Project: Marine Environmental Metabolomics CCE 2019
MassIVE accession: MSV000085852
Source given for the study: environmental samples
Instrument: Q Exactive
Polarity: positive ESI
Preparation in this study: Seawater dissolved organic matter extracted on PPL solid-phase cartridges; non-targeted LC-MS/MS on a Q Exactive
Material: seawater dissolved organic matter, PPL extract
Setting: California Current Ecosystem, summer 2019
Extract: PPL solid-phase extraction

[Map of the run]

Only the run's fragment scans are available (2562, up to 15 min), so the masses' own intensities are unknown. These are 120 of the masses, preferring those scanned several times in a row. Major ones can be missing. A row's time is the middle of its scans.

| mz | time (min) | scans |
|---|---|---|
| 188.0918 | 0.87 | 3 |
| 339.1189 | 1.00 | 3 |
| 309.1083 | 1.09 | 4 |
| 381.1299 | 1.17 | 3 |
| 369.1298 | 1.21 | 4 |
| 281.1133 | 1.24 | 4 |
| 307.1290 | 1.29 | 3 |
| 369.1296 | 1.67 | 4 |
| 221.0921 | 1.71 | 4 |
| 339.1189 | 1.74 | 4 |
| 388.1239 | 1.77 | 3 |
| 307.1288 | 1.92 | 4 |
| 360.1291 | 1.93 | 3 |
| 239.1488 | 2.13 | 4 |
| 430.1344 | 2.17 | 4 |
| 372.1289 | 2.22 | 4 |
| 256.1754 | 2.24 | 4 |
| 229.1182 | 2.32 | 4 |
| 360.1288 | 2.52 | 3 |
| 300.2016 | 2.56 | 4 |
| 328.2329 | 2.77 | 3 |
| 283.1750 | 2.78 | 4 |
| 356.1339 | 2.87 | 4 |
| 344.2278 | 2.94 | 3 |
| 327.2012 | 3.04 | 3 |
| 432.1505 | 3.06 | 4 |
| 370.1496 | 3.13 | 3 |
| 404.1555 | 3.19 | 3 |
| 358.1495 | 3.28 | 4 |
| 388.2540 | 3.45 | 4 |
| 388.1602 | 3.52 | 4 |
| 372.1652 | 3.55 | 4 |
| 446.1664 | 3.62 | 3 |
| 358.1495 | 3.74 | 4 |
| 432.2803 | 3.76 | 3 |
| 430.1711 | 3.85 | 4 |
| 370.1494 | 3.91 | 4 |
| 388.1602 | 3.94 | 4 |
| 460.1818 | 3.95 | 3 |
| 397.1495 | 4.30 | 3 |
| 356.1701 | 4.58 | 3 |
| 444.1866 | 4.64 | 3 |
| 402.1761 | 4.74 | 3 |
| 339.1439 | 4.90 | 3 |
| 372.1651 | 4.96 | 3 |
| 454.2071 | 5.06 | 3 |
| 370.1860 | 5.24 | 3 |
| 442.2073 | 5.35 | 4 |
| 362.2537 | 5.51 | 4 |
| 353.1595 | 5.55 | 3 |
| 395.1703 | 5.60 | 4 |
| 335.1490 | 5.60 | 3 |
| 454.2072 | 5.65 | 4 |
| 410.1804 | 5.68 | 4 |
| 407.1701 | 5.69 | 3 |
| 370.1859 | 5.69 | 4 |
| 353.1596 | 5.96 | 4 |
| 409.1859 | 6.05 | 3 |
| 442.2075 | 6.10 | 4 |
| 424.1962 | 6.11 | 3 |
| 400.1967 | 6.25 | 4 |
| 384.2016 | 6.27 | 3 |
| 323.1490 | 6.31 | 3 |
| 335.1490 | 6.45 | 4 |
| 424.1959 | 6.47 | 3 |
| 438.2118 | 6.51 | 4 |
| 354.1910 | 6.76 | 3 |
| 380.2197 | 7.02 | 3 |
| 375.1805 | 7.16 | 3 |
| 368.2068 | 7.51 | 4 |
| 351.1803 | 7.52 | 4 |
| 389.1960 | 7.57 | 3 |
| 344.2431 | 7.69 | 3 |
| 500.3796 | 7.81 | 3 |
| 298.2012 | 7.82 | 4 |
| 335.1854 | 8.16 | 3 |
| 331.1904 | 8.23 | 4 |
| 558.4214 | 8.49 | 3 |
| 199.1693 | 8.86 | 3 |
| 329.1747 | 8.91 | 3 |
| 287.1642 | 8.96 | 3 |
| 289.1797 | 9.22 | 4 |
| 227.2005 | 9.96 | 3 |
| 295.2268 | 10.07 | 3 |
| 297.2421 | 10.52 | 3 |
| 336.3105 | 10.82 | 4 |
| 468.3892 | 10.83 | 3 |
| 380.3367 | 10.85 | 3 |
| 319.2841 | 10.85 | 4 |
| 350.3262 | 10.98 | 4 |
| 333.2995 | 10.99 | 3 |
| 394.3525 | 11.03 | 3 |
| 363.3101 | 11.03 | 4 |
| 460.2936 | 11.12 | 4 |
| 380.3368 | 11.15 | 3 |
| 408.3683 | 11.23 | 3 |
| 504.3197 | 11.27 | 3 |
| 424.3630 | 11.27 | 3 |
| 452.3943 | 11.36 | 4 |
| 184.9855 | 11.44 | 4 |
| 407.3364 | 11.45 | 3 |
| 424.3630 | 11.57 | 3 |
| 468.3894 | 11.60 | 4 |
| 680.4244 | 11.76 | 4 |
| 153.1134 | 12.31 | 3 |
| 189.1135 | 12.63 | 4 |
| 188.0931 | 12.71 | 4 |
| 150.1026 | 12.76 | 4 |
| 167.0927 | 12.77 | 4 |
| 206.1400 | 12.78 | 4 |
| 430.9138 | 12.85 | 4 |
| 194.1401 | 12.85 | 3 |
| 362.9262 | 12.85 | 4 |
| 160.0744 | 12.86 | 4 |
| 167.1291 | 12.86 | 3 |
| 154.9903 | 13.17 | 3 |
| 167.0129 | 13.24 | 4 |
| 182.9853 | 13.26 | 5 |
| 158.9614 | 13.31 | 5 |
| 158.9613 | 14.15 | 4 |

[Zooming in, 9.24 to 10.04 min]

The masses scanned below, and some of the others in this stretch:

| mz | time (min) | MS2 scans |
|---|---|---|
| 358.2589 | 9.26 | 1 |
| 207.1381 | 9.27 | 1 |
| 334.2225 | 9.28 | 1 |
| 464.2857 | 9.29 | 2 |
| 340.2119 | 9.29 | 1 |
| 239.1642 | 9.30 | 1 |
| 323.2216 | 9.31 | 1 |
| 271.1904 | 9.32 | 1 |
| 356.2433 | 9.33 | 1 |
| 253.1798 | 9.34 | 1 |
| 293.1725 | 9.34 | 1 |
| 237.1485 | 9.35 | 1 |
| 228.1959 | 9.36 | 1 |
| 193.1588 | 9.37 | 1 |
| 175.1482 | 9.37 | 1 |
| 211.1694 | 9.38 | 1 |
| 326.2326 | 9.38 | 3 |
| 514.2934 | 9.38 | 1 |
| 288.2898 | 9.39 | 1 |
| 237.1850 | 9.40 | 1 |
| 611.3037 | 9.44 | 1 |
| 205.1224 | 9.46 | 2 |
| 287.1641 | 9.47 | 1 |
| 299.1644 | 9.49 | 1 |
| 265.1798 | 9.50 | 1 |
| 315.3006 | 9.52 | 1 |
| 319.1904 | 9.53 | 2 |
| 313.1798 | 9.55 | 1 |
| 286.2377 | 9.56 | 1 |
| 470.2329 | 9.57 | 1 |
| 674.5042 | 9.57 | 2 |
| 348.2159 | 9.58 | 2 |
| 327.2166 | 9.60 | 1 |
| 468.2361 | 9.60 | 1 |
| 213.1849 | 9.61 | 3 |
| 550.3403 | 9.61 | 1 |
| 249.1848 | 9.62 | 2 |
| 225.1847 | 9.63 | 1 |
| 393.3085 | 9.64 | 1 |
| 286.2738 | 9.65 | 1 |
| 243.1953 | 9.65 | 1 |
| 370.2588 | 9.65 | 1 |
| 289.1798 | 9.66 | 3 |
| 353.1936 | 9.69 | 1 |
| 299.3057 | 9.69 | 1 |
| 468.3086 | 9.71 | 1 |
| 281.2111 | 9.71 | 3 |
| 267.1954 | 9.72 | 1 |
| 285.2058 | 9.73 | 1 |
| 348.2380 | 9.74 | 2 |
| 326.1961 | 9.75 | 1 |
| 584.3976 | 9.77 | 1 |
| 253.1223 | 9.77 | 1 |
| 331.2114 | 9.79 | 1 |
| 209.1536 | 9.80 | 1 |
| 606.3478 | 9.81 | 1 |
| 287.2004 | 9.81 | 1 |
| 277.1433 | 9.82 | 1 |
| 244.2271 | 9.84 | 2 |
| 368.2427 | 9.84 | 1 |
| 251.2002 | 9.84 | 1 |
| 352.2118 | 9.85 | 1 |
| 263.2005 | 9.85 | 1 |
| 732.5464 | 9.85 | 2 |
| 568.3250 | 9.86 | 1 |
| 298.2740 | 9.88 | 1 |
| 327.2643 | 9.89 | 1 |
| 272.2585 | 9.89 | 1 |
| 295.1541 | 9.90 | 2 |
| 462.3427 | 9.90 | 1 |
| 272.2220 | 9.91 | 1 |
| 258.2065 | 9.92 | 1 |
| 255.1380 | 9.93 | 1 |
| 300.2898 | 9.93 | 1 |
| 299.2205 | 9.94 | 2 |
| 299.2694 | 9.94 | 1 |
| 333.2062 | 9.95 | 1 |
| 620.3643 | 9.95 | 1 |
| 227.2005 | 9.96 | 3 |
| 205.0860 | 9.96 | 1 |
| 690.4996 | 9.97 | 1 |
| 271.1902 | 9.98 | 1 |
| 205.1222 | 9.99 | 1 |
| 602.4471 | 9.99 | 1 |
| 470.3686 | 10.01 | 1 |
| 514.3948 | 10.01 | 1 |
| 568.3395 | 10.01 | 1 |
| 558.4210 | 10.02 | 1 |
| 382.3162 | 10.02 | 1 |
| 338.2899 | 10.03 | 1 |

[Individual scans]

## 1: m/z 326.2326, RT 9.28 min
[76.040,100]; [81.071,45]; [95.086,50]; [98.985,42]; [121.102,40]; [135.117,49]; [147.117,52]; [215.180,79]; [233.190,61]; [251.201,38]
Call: A weak lead: FA 16:2;O amide of glycine, C18H31NO4, [M+H]+.
Peak formulas, by exact mass: 76.040 C2H6NO2+; 81.071 C6H9+; 95.086 C7H11+; 121.102 C9H13+; 135.117 C10H15+; 147.117 C11H15+; 215.180 C16H23+; 233.190 C16H25O+ (loss of C2H7NO3); 251.201 C16H27O2+ (loss of C2H5NO2)

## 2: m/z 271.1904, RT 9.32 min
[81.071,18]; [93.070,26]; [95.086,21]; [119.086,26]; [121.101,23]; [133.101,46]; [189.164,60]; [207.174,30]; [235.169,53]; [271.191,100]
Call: Ion C15H27O4+, likely [M+H]+ of C15H26O4; structure open. Class: Fatty Acyls.
Peak formulas, by exact mass: 81.071 C6H9+; 93.070 C7H9+; 95.086 C7H11+; 119.086 C9H11+; 121.101 C9H13+; 133.101 C10H13+; 189.164 C14H21+; 207.174 C14H23O+ (loss of CH2O2 + H2O); 235.169 C15H23O2+ (loss of 2 H2O); 271.191 C15H27O4+ precursor

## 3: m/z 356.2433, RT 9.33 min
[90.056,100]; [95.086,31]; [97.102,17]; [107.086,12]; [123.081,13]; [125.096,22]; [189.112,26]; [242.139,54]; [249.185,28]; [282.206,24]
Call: Ion C19H34NO5+, likely [M+H]+ of C19H33NO5; structure open.
Peak formulas, by exact mass: 90.056 C3H8NO2+; 95.086 C7H11+; 97.102 C7H13+; 107.086 C8H11+; 123.081 C8H11O+; 125.096 C8H13O+; 189.112 C9H17O4+; 242.139 C12H20NO4+; 249.185 C16H25O2+; 282.206 C16H28NO3+ (loss of C3H6O2)

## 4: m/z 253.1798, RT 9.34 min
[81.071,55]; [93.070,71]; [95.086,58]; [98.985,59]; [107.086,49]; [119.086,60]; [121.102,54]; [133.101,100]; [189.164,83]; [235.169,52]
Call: Elutes with scan 2, and the two masses fit one molecule, C15H26O4, as [M+H]+ there and [M+H-H2O]+ here. That would make the ion C15H25O3+.
Peak formulas, by exact mass: 81.071 C6H9+; 93.070 C7H9+; 95.086 C7H11+; 107.086 C8H11+; 119.086 C9H11+; 121.102 C9H13+; 133.101 C10H13+; 189.164 C14H21+ (loss of CH2O2 + H2O); 235.169 C15H23O2+ (loss of H2O)

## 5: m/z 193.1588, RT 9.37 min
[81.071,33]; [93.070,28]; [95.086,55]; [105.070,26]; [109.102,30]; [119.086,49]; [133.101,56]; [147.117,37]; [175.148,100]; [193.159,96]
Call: Composition C13H21O+; not identified further. May be an in-source fragment.
Peak formulas, by exact mass: 81.071 C6H9+; 93.070 C7H9+; 95.086 C7H11+ (loss of C6H10O); 105.070 C8H9+ (loss of C5H12O); 109.102 C8H13+ (loss of C5H8O); 119.086 C9H11+ (loss of C4H10O); 133.101 C10H13+ (loss of C3H8O); 147.117 C11H15+ (loss of C2H6O); 175.148 C13H19+ (loss of H2O); 193.159 C13H21O+ precursor

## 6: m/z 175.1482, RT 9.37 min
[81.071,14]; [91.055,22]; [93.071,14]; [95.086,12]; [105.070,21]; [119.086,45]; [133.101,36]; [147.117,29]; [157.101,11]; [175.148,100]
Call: Composition C13H19+; not identified further. May be an in-source fragment.
Peak formulas, by exact mass: 81.071 C6H9+ (loss of C7H10); 91.055 C7H7+ (loss of C6H12); 93.071 C7H9+ (loss of C6H10); 95.086 C7H11+ (loss of C6H8); 105.070 C8H9+ (loss of C5H10); 119.086 C9H11+ (loss of C4H8); 133.101 C10H13+ (loss of C3H6); 147.117 C11H15+ (loss of C2H4); 175.148 C13H19+ precursor

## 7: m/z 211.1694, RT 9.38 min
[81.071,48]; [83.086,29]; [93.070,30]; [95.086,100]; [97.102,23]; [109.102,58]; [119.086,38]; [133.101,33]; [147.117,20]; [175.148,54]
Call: Probably FA 13:1;O, C13H24O3, as [M+H-H2O]+.
Peak formulas, by exact mass: 81.071 C6H9+; 83.086 C6H11+; 93.070 C7H9+; 95.086 C7H11+; 97.102 C7H13+; 109.102 C8H13+; 133.101 C10H13+; 147.117 C11H15+; 175.148 C13H19+ (loss of 2 H2O)

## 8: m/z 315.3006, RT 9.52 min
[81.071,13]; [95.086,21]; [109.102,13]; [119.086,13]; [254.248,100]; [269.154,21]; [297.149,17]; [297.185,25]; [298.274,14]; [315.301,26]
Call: Ion C18H39N2O2+, likely [M+H]+ of C18H38N2O2; structure open.
Peak formulas, by exact mass: 81.071 C6H9+; 95.086 C7H11+; 109.102 C8H13+; 119.086 C9H11+; 254.248 C16H32NO+ (loss of C2H7NO); 298.274 C18H36NO2+ (loss of NH3); 315.301 C18H39N2O2+ precursor

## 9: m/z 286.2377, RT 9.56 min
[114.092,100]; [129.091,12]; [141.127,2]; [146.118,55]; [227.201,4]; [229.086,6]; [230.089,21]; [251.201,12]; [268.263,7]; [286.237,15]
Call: Ion C16H32NO3+, likely [M+H]+ of C16H31NO3; structure open.
Peak formulas, by exact mass: 114.092 C6H12NO+; 129.091 C7H13O2+; 146.118 C7H16NO2+; 227.201 C14H27O2+ (loss of C2H5NO); 251.201 C16H27O2+ (loss of H2O + NH3); 286.237 C16H32NO3+ precursor

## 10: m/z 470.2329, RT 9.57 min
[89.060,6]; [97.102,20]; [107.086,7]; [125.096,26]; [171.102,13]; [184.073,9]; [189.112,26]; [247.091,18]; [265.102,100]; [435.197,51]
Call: Losses from the precursor: H2O + NH3 to 435.197. Fragments with one fitting formula: 171.102 C9H15O3+, 125.096 C8H13O+, 107.086 C8H11+, 97.102 C7H13+, 89.060 C4H9O2+.

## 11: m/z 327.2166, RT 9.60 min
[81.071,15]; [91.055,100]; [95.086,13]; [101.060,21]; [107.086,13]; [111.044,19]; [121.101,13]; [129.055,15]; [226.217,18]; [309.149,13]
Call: Composition C18H31O5+; not identified further.
Peak formulas, by exact mass: 81.071 C6H9+; 91.055 C7H7+; 95.086 C7H11+; 101.060 C5H9O2+; 107.086 C8H11+; 111.044 C6H7O2+; 121.101 C9H13+; 129.055 C6H9O3+

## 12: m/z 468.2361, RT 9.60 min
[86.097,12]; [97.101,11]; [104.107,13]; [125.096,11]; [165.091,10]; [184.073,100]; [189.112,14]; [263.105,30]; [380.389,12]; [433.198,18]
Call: Candidate ion formulas, none certain: C20H39NO9P+ 0.62; C25H35NNaO6+ 0.11. Assuming C20H39NO9P+: assigned product ions: 433.198 C20H34O8P+, 263.105 C11H20O5P+, 189.112 C9H17O4+, 184.073 C5H15NO4P+, 165.091 C10H13O2+, 125.096 C8H13O+, 104.107 C5H14NO+, 97.101 C7H13+, 86.097 C5H12N+.

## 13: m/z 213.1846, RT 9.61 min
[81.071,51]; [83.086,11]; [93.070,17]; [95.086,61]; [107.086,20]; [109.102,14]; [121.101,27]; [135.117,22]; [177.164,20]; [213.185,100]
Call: Composition C13H25O2+; not identified further.
Peak formulas, by exact mass: 81.071 C6H9+; 83.086 C6H11+; 93.070 C7H9+; 95.086 C7H11+; 107.086 C8H11+; 109.102 C8H13+; 135.117 C10H15+; 177.164 C13H21+ (loss of 2 H2O); 213.185 C13H25O2+ precursor

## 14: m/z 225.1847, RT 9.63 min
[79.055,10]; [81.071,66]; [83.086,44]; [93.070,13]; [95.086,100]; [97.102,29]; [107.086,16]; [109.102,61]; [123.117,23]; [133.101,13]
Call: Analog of FA 20:2; mass difference -84.0939, -C6H12. That gives C14H24O2 ([M+H]+). Probably C6H12 fewer (shorter chain); the site is not known.
Peak formulas, by exact mass: 79.055 C6H7+; 81.071 C6H9+; 83.086 C6H11+; 93.070 C7H9+; 95.086 C7H11+; 97.102 C7H13+; 107.086 C8H11+; 109.102 C8H13+; 123.117 C9H15+

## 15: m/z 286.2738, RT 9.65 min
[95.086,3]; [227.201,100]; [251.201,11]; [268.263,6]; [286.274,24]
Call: Ion C17H36NO2+, likely [M]+ of C17H36NO2; structure open.
Candidates for C17H36NO2 [M]+, with the chance of each: 36% 2-dodecanoyloxyethyl(trimethyl)azanium, CCCCCCCCCCCC(=O)OCC[N+](C)(C)C; 64% something else
Peak formulas, by exact mass: 227.201 C14H27O2+ (loss of C3H9N); 268.263 C17H34NO+ (loss of H2O); 286.274 C17H36NO2+ precursor

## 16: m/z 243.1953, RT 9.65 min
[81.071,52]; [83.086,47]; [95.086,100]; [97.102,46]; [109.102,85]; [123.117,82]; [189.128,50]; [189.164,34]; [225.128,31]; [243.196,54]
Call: Ion C14H27O3+, likely [M+H]+ of C14H26O3; structure open.
Peak formulas, by exact mass: 81.071 C6H9+; 83.086 C6H11+; 95.086 C7H11+; 97.102 C7H13+; 109.102 C8H13+; 123.117 C9H15+; 189.164 C14H21+ (loss of 3 H2O); 243.196 C14H27O3+ precursor

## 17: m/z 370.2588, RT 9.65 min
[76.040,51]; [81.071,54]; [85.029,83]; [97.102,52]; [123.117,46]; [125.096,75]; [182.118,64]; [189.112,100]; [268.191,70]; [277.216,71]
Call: Ion C20H36NO5+, likely [M+H]+ of C20H35NO5; structure open. Class: Carboxylic acids and derivatives.
Peak formulas, by exact mass: 76.040 C2H6NO2+; 81.071 C6H9+; 85.029 C4H5O2+; 97.102 C7H13+; 123.117 C9H15+; 125.096 C8H13O+; 182.118 C10H16NO2+; 189.112 C9H17O4+; 268.191 C15H26NO3+; 277.216 C18H29O2+ (loss of C2H7NO3)

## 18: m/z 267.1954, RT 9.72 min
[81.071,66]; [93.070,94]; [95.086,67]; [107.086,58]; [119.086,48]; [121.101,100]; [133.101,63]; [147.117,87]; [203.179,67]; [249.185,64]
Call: Composition C16H27O3+; not identified further.
Peak formulas, by exact mass: 81.071 C6H9+; 93.070 C7H9+; 95.086 C7H11+; 107.086 C8H11+; 119.086 C9H11+; 121.101 C9H13+; 133.101 C10H13+; 147.117 C11H15+; 203.179 C15H23+ (loss of CH2O2 + H2O); 249.185 C16H25O2+ (loss of H2O)

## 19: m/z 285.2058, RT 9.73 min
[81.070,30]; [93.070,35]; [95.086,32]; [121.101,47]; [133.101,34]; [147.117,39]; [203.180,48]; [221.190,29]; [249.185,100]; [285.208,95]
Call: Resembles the [M+H]+ spectrum of 8-hydroxy-8-(3-octyloxiran-2-yl)octanoic acid (CCCCCCCCC1OC1C(O)CCCCCCC(=O)O, m/z 315.2530); the precursor differs by -C2H6. So [M+H]+ of C16H28O4. Treat the relationship as a lead only.
Peak formulas, by exact mass: 81.070 C6H9+; 93.070 C7H9+; 95.086 C7H11+; 121.101 C9H13+; 147.117 C11H15+; 203.180 C15H23+; 221.190 C15H25O+ (loss of CH2O2 + H2O); 249.185 C16H25O2+ (loss of 2 H2O); 285.208 C16H29O4+ precursor

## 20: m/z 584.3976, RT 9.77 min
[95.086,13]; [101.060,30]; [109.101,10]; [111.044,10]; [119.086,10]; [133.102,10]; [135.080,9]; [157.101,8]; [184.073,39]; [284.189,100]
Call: Fragments with one fitting formula: 135.080 C9H11O+, 133.102 C10H13+, 119.086 C9H11+, 111.044 C6H7O2+, 109.101 C8H13+, 101.060 C5H9O2+.

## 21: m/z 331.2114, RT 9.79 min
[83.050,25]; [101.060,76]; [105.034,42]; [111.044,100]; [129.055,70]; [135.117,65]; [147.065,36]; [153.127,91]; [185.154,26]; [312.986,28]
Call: Ion C17H31O6+, likely [M+H]+ of C17H30O6; structure open. Class: Fatty Acyls.
Peak formulas, by exact mass: 83.050 C5H7O+; 101.060 C5H9O2+; 105.034 C7H5O+; 111.044 C6H7O2+; 129.055 C6H9O3+; 135.117 C10H15+; 147.065 C6H11O4+; 153.127 C10H17O+; 185.154 C11H21O2+

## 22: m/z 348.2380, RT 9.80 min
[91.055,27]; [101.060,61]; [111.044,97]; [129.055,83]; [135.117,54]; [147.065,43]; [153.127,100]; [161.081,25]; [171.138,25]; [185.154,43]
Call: Appears at about the same time as scan 21, and the two masses fit one molecule, C17H30O6, as [M+H]+ there and [M+NH4]+ here. That would make the ion C17H34NO6+.
Peak formulas, by exact mass: 91.055 C7H7+; 101.060 C5H9O2+; 111.044 C6H7O2+; 129.055 C6H9O3+; 135.117 C10H15+; 147.065 C6H11O4+; 153.127 C10H17O+; 161.081 C7H13O4+; 171.138 C10H19O2+; 185.154 C11H21O2+

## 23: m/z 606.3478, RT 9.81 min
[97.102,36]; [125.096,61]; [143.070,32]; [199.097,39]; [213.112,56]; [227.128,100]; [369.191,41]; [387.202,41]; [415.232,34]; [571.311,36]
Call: Ion formula probably C29H52NO12+.
Peak formulas, by exact mass: 97.102 C7H13+; 125.096 C8H13O+; 143.070 C7H11O3+; 199.097 C10H15O4+; 213.112 C11H17O4+; 227.128 C12H19O4+; 369.191 C19H29O7+; 387.202 C19H31O8+; 571.311 C29H47O11+ (loss of H2O + NH3)

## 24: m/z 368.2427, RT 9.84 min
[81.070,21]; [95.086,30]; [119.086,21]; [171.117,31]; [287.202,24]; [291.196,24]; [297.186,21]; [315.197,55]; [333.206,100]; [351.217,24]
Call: Ion C20H34NO5+, likely [M+NH4]+ of C20H30O5; structure open.
Peak formulas, by exact mass: 81.070 C6H9+; 95.086 C7H11+; 119.086 C9H11+; 171.117 C13H15+; 287.202 C19H27O2+; 291.196 C18H27O3+ (loss of C2H7NO2); 297.186 C20H25O2+; 315.197 C20H27O3+ (loss of 2 H2O + NH3); 333.206 C20H29O4+ (loss of H2O + NH3); 351.217 C20H31O5+ (loss of NH3)

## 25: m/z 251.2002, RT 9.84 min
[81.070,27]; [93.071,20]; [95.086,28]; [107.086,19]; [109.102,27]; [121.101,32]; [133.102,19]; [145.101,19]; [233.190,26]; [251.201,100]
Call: Composition C16H27O2+; not identified further.
Peak formulas, by exact mass: 81.070 C6H9+; 93.071 C7H9+; 95.086 C7H11+; 107.086 C8H11+; 109.102 C8H13+; 121.101 C9H13+; 133.102 C10H13+; 233.190 C16H25O+ (loss of H2O); 251.201 C16H27O2+ precursor

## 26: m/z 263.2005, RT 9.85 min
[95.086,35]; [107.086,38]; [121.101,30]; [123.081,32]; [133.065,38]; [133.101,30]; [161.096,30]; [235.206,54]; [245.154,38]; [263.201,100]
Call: Composition C17H27O2+; not identified further.
Peak formulas, by exact mass: 95.086 C7H11+; 107.086 C8H11+; 121.101 C9H13+; 123.081 C8H11O+; 133.065 C9H9O+; 133.101 C10H13+; 161.096 C11H13O+; 235.206 C16H27O+ (loss of CO); 263.201 C17H27O2+ precursor

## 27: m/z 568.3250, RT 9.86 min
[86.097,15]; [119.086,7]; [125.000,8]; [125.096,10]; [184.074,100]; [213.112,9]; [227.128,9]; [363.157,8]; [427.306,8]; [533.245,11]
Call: Ion formula probably C26H51NO10P+.
Peak formulas, by exact mass: 86.097 C5H12N+; 119.086 C9H11+; 125.000 C2H6O4P+; 125.096 C8H13O+; 184.074 C5H15NO4P+; 213.112 C11H17O4+; 227.128 C12H19O4+; 363.157 C16H28O7P+; 427.306 C24H43O6+

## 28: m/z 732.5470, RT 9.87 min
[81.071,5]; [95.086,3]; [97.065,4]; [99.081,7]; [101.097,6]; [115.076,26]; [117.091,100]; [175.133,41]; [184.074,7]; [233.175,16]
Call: [M+NH4]+ of C36H74O13; best candidate, uncertain: PPG (12), CC(O)COC(C)COC(C)COC(C)COC(C)COC(C)COC(C)COC(C)COC(C)COC(C)COC(C)COC(C)CO. Class: Organooxygen compounds.
Candidates for C36H74O13 [M+NH4]+, with the chance of each: 68% PPG (12), CC(O)COC(C)COC(C)COC(C)COC(C)COC(C)COC(C)COC(C)COC(C)COC(C)COC(C)COC(C)CO; 5% OCCCOCCCOCCCOCCCOCCCOCCCOCCCOCCCOCCCOCCCOCCCOCCCO; 27% something else
Peak formulas, by exact mass: 81.071 C6H9+; 97.065 C6H9O+; 99.081 C6H11O+; 101.097 C6H13O+; 115.076 C6H11O2+; 117.091 C6H13O2+; 175.133 C9H19O3+; 233.175 C12H25O4+

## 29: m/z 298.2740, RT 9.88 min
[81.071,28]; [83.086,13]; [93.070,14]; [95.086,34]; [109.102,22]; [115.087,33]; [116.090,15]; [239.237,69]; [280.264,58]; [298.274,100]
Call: Composition C18H36NO2+; not identified further.
Peak formulas, by exact mass: 81.071 C6H9+; 83.086 C6H11+; 93.070 C7H9+; 95.086 C7H11+; 109.102 C8H13+; 239.237 C16H31O+ (loss of C2H5NO); 280.264 C18H34NO+ (loss of H2O); 298.274 C18H36NO2+ precursor

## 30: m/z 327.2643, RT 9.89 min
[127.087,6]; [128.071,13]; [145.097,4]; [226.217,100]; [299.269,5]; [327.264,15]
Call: Ion formula probably C18H35N2O3+. This scan alone may not settle the call.
Peak formulas, by exact mass: 127.087 C6H11N2O+; 128.071 C6H10NO2+; 226.217 C14H28NO+; 299.269 C17H35N2O2+ (loss of CO); 327.264 C18H35N2O3+ precursor

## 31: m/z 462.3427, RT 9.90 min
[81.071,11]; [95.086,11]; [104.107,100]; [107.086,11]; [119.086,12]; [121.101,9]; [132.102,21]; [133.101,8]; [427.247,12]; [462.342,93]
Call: Tentatively LDGCC 14:0, CCCCCCCCCCCCCC(=O)OCC(O)COC(OCC[N+](C)(C)C)C(=O)[O-] or a related isomer (C24H47NO7, [M+H]+).
Candidates for C24H47NO7 [M+H]+, with the chance of each: 42% LDGCC 14:0, CCCCCCCCCCCCCC(=O)OCC(O)COC(OCC[N+](C)(C)C)C(=O)[O-]; 58% something else
Peak formulas, by exact mass: 81.071 C6H9+; 95.086 C7H11+; 104.107 C5H14NO+; 107.086 C8H11+; 119.086 C9H11+; 121.101 C9H13+; 132.102 C6H14NO2+; 133.101 C10H13+; 462.342 C24H48NO7+ precursor

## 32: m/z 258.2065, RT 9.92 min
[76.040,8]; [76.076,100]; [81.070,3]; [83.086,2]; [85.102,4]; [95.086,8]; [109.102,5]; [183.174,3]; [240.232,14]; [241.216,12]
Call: Likely N-Lauroylglycine, CCCCCCCCCCCC(=O)NCC(=O)O or a close isomer (C14H27NO3, [M+H]+).
Peak formulas, by exact mass: 76.040 C2H6NO2+; 76.076 C3H10NO+; 95.086 C7H11+; 109.102 C8H13+

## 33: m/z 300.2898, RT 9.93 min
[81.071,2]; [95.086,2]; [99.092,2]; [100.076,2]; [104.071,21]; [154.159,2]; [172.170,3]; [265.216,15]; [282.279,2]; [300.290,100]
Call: Ion C18H38NO2+, likely [M+H]+ of C18H37NO2; structure open.
Peak formulas, by exact mass: 81.071 C6H9+; 95.086 C7H11+; 100.076 C5H10NO+; 104.071 C4H10NO2+; 154.159 C10H20N+; 172.170 C10H22NO+; 282.279 C18H36NO+ (loss of H2O); 300.290 C18H38NO2+ precursor

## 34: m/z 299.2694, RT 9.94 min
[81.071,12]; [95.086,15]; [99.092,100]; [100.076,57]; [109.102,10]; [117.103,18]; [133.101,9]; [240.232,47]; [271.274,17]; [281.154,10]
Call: Ion C17H35N2O2+, likely [M+H]+ of C17H34N2O2; structure open.
Peak formulas, by exact mass: 81.071 C6H9+; 95.086 C7H11+; 99.092 C5H11N2+; 100.076 C5H10NO+; 109.102 C8H13+; 117.103 C5H13N2O+; 133.101 C10H13+; 240.232 C15H30NO+ (loss of C2H5NO); 271.274 C16H35N2O+ (loss of CO)

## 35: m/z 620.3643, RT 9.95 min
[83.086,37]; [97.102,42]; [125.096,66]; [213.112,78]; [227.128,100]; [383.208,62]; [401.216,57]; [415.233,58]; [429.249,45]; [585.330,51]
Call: Ion C30H54NO12+, likely [M+NH4]+ of C30H50O12; structure open. Class: Glycerolipids.
Peak formulas, by exact mass: 83.086 C6H11+; 97.102 C7H13+; 125.096 C8H13O+; 213.112 C11H17O4+; 227.128 C12H19O4+; 383.208 C20H31O7+; 415.233 C21H35O8+; 429.249 C22H37O8+; 585.330 C30H49O11+ (loss of H2O + NH3)

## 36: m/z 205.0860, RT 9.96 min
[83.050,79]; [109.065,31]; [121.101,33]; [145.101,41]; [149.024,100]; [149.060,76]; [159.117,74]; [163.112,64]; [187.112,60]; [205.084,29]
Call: Composition C12H13O3+; not identified further.
Peak formulas, by exact mass: 83.050 C5H7O+; 109.065 C7H9O+ (loss of C5H4O2); 121.101 C9H13+ (loss of C3O3); 149.024 C8H5O3+ (loss of C4H8); 149.060 C9H9O2+ (loss of C3H4O)

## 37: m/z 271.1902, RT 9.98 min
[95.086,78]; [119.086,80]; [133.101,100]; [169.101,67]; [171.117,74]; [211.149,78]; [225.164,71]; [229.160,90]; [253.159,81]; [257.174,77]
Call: Ion C15H27O4+, likely [M+H]+ of C15H26O4; structure open.
Peak formulas, by exact mass: 95.086 C7H11+; 119.086 C9H11+; 133.101 C10H13+; 169.101 C13H13+; 171.117 C13H15+; 257.174 C14H25O4+ (loss of CH2)

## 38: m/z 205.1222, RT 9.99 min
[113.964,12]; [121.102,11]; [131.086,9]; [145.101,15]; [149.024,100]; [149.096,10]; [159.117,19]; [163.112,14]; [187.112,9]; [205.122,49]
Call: Composition C13H17O2+; not identified further. May be an in-source fragment.

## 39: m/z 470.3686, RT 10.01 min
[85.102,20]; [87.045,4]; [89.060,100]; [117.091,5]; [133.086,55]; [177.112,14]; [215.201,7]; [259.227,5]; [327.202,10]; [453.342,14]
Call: [M+NH4]+ of C23H48O8; best candidate, uncertain: CCCCCCCCCOCCOCCOCCOCCOCCOCCOCCO. Class: Organooxygen compounds.
Candidates for C23H48O8 [M+NH4]+, with the chance of each: 62% CCCCCCCCCOCCOCCOCCOCCOCCOCCOCCO; 38% something else
Peak formulas, by exact mass: 85.102 C6H13+; 89.060 C4H9O2+; 117.091 C6H13O2+; 133.086 C6H13O3+; 177.112 C8H17O4+; 215.201 C13H27O2+; 327.202 C14H31O8+; 453.342 C23H49O8+ (loss of NH3)

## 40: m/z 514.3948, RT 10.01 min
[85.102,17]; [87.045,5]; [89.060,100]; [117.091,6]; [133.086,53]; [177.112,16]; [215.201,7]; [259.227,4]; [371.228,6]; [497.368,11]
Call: [M+NH4]+ of C25H52O9; best candidate, uncertain: CCCCCCCCCOCCOCCOCCOCCOCCOCCOCCOCCO.
Candidates for C25H52O9 [M+NH4]+, with the chance of each: 65% CCCCCCCCCOCCOCCOCCOCCOCCOCCOCCOCCO; 35% something else
Peak formulas, by exact mass: 85.102 C6H13+; 87.045 C4H7O2+; 89.060 C4H9O2+; 117.091 C6H13O2+; 133.086 C6H13O3+; 177.112 C8H17O4+; 215.201 C13H27O2+; 371.228 C16H35O9+; 497.368 C25H53O9+ (loss of NH3)

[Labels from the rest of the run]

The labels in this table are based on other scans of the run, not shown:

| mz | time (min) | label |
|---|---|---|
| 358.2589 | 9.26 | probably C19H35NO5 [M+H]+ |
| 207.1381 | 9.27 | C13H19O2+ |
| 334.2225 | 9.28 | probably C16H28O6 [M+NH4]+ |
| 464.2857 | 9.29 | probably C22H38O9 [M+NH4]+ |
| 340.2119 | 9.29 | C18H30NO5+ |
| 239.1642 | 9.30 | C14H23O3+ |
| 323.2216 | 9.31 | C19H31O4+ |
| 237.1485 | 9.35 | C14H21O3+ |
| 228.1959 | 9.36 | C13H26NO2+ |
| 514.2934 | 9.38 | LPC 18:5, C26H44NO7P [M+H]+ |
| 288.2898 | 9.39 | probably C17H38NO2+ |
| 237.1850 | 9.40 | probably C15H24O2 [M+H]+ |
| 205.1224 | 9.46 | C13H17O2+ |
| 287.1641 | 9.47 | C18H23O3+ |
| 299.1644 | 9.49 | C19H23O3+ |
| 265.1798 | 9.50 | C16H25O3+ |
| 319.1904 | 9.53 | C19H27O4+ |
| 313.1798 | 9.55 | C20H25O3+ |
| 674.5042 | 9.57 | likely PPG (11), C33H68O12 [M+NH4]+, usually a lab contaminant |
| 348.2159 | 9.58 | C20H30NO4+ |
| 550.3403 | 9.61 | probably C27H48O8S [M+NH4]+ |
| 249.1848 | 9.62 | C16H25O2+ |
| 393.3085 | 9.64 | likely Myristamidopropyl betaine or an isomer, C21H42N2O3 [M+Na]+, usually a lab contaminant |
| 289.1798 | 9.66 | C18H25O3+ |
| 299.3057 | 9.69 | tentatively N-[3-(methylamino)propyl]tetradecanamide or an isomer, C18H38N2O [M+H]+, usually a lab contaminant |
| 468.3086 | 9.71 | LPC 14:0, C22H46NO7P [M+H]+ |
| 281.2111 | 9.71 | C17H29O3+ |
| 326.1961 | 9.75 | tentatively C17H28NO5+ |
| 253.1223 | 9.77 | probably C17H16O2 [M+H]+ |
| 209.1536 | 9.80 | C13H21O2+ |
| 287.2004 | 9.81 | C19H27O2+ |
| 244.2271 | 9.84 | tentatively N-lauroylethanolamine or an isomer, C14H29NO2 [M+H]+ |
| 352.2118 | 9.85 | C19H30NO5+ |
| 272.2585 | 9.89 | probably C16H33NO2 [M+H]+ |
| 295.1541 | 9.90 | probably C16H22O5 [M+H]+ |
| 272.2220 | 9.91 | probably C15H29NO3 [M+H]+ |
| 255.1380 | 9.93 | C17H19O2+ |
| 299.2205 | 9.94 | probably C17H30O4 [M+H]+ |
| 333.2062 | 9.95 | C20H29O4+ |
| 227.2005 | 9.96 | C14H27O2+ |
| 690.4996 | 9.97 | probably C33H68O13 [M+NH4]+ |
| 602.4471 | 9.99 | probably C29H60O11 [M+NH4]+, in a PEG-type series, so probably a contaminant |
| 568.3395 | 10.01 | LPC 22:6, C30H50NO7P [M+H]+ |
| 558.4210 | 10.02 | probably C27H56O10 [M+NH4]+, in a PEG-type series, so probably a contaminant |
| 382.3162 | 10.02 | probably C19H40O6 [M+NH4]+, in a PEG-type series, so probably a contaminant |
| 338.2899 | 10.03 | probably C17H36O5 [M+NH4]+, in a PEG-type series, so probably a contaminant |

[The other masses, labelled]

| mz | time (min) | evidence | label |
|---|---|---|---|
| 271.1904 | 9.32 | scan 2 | probably C15H26O4 [M+H]+ |
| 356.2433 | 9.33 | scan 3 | probably C19H33NO5 [M+H]+ |
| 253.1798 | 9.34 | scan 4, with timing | probably [M+H-H2O]+ of the molecule that gives 271.1904 (C15H26O4) |
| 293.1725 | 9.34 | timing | probably [M+Na]+ of the molecule that gives 271.1904 (C15H26O4) |
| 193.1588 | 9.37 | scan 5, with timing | probably [M+H-2H2O]+ of the molecule that gives 211.1694 (likely FA 13:1;O) |
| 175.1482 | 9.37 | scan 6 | C13H19+ |
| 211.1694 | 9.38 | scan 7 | likely FA 13:1;O, C13H24O3 [M+H-H2O]+ |
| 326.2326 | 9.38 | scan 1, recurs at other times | tentatively FA 16:2;O amide of glycine, C18H31NO4 [M+H]+ (perhaps background, or a peak's tail) |
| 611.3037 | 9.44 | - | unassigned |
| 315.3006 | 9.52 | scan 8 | probably C18H38N2O2 [M+H]+ |
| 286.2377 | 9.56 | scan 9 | probably C16H31NO3 [M+H]+ |
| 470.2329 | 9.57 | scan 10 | unassigned |
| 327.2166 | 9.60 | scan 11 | C18H31O5+ |
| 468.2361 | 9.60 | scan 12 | unassigned |
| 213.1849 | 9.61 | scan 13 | C13H25O2+ |
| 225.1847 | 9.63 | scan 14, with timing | probably [M+H-H2O]+ of the molecule that gives 243.1953 (C14H26O3) |
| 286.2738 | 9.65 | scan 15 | probably C17H36NO2 [M]+ |
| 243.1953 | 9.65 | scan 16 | probably C14H26O3 [M+H]+ |
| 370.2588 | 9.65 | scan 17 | probably C20H35NO5 [M+H]+ |
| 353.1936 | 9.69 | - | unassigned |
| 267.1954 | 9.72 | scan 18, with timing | probably [M+H-H2O]+ of the molecule that gives 285.2058 (C16H28O4) |
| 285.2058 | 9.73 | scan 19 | probably C16H28O4 [M+H]+ |
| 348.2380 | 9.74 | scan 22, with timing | probably [M+NH4]+ of the molecule that gives 331.2114 (C17H30O6) |
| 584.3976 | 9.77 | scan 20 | unassigned |
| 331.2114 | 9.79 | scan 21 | probably C17H30O6 [M+H]+ |
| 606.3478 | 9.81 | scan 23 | tentatively C29H52NO12+ |
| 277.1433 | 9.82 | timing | probably [M+H-H2O]+ of the molecule that gives 295.1541 (C16H22O5) |
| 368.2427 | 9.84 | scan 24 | probably C20H30O5 [M+NH4]+ |
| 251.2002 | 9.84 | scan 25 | C16H27O2+ |
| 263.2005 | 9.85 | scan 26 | C17H27O2+ |
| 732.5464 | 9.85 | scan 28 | tentatively PPG (12), C36H74O13 [M+NH4]+, usually a lab contaminant |
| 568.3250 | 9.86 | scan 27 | tentatively C26H51NO10P+ |
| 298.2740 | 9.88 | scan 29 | C18H36NO2+ |
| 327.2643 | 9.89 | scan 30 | tentatively C18H35N2O3+ |
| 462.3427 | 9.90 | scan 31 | tentatively LDGCC 14:0 or an isomer, C24H47NO7 [M+H]+ |
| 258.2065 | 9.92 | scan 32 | likely N-Lauroylglycine or an isomer, C14H27NO3 [M+H]+ |
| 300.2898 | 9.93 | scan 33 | probably C18H37NO2 [M+H]+ |
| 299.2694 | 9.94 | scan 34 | probably C17H34N2O2 [M+H]+ |
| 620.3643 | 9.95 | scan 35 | probably C30H50O12 [M+NH4]+ |
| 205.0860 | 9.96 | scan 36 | C12H13O3+ |
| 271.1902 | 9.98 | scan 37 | probably C15H26O4 [M+H]+ |
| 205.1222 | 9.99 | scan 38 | probably C13H17O2+ |
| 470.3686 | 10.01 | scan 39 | tentatively CCCCCCCCCOCCOCCOCCOCCOCCOCCOCCO, C23H48O8 [M+NH4]+, usually a lab contaminant |
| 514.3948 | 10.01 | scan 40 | tentatively CCCCCCCCCOCCOCCOCCOCCOCCOCCOCCOCCO, C25H52O9 [M+NH4]+, usually a lab contaminant |

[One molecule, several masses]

- At 9.32 min, 3 masses probably come from one molecule, C15H26O4: 271.1904 [M+H]+, 293.1725 [M+Na]+ and 253.1798 [M+H-H2O]+.
- At 9.38 min, 2 masses probably come from one molecule, likely FA 13:1;O (C13H24O3): 211.1694 [M+H-H2O]+ and 193.1588 [M+H-2H2O]+.
- At 9.65 min, 2 masses probably come from one molecule, C14H26O3: 243.1953 [M+H]+ and 225.1847 [M+H-H2O]+.
- At 9.73 min, 2 masses probably come from one molecule, C16H28O4: 285.2058 [M+H]+ and 267.1954 [M+H-H2O]+.
- At 9.79 min, 2 masses probably come from one molecule, C17H30O6: 331.2114 [M+H]+ and 348.2380 [M+NH4]+.
- At 9.90 min, 2 masses probably come from one molecule, C16H22O5: 295.1541 [M+H]+ and 277.1433 [M+H-H2O]+.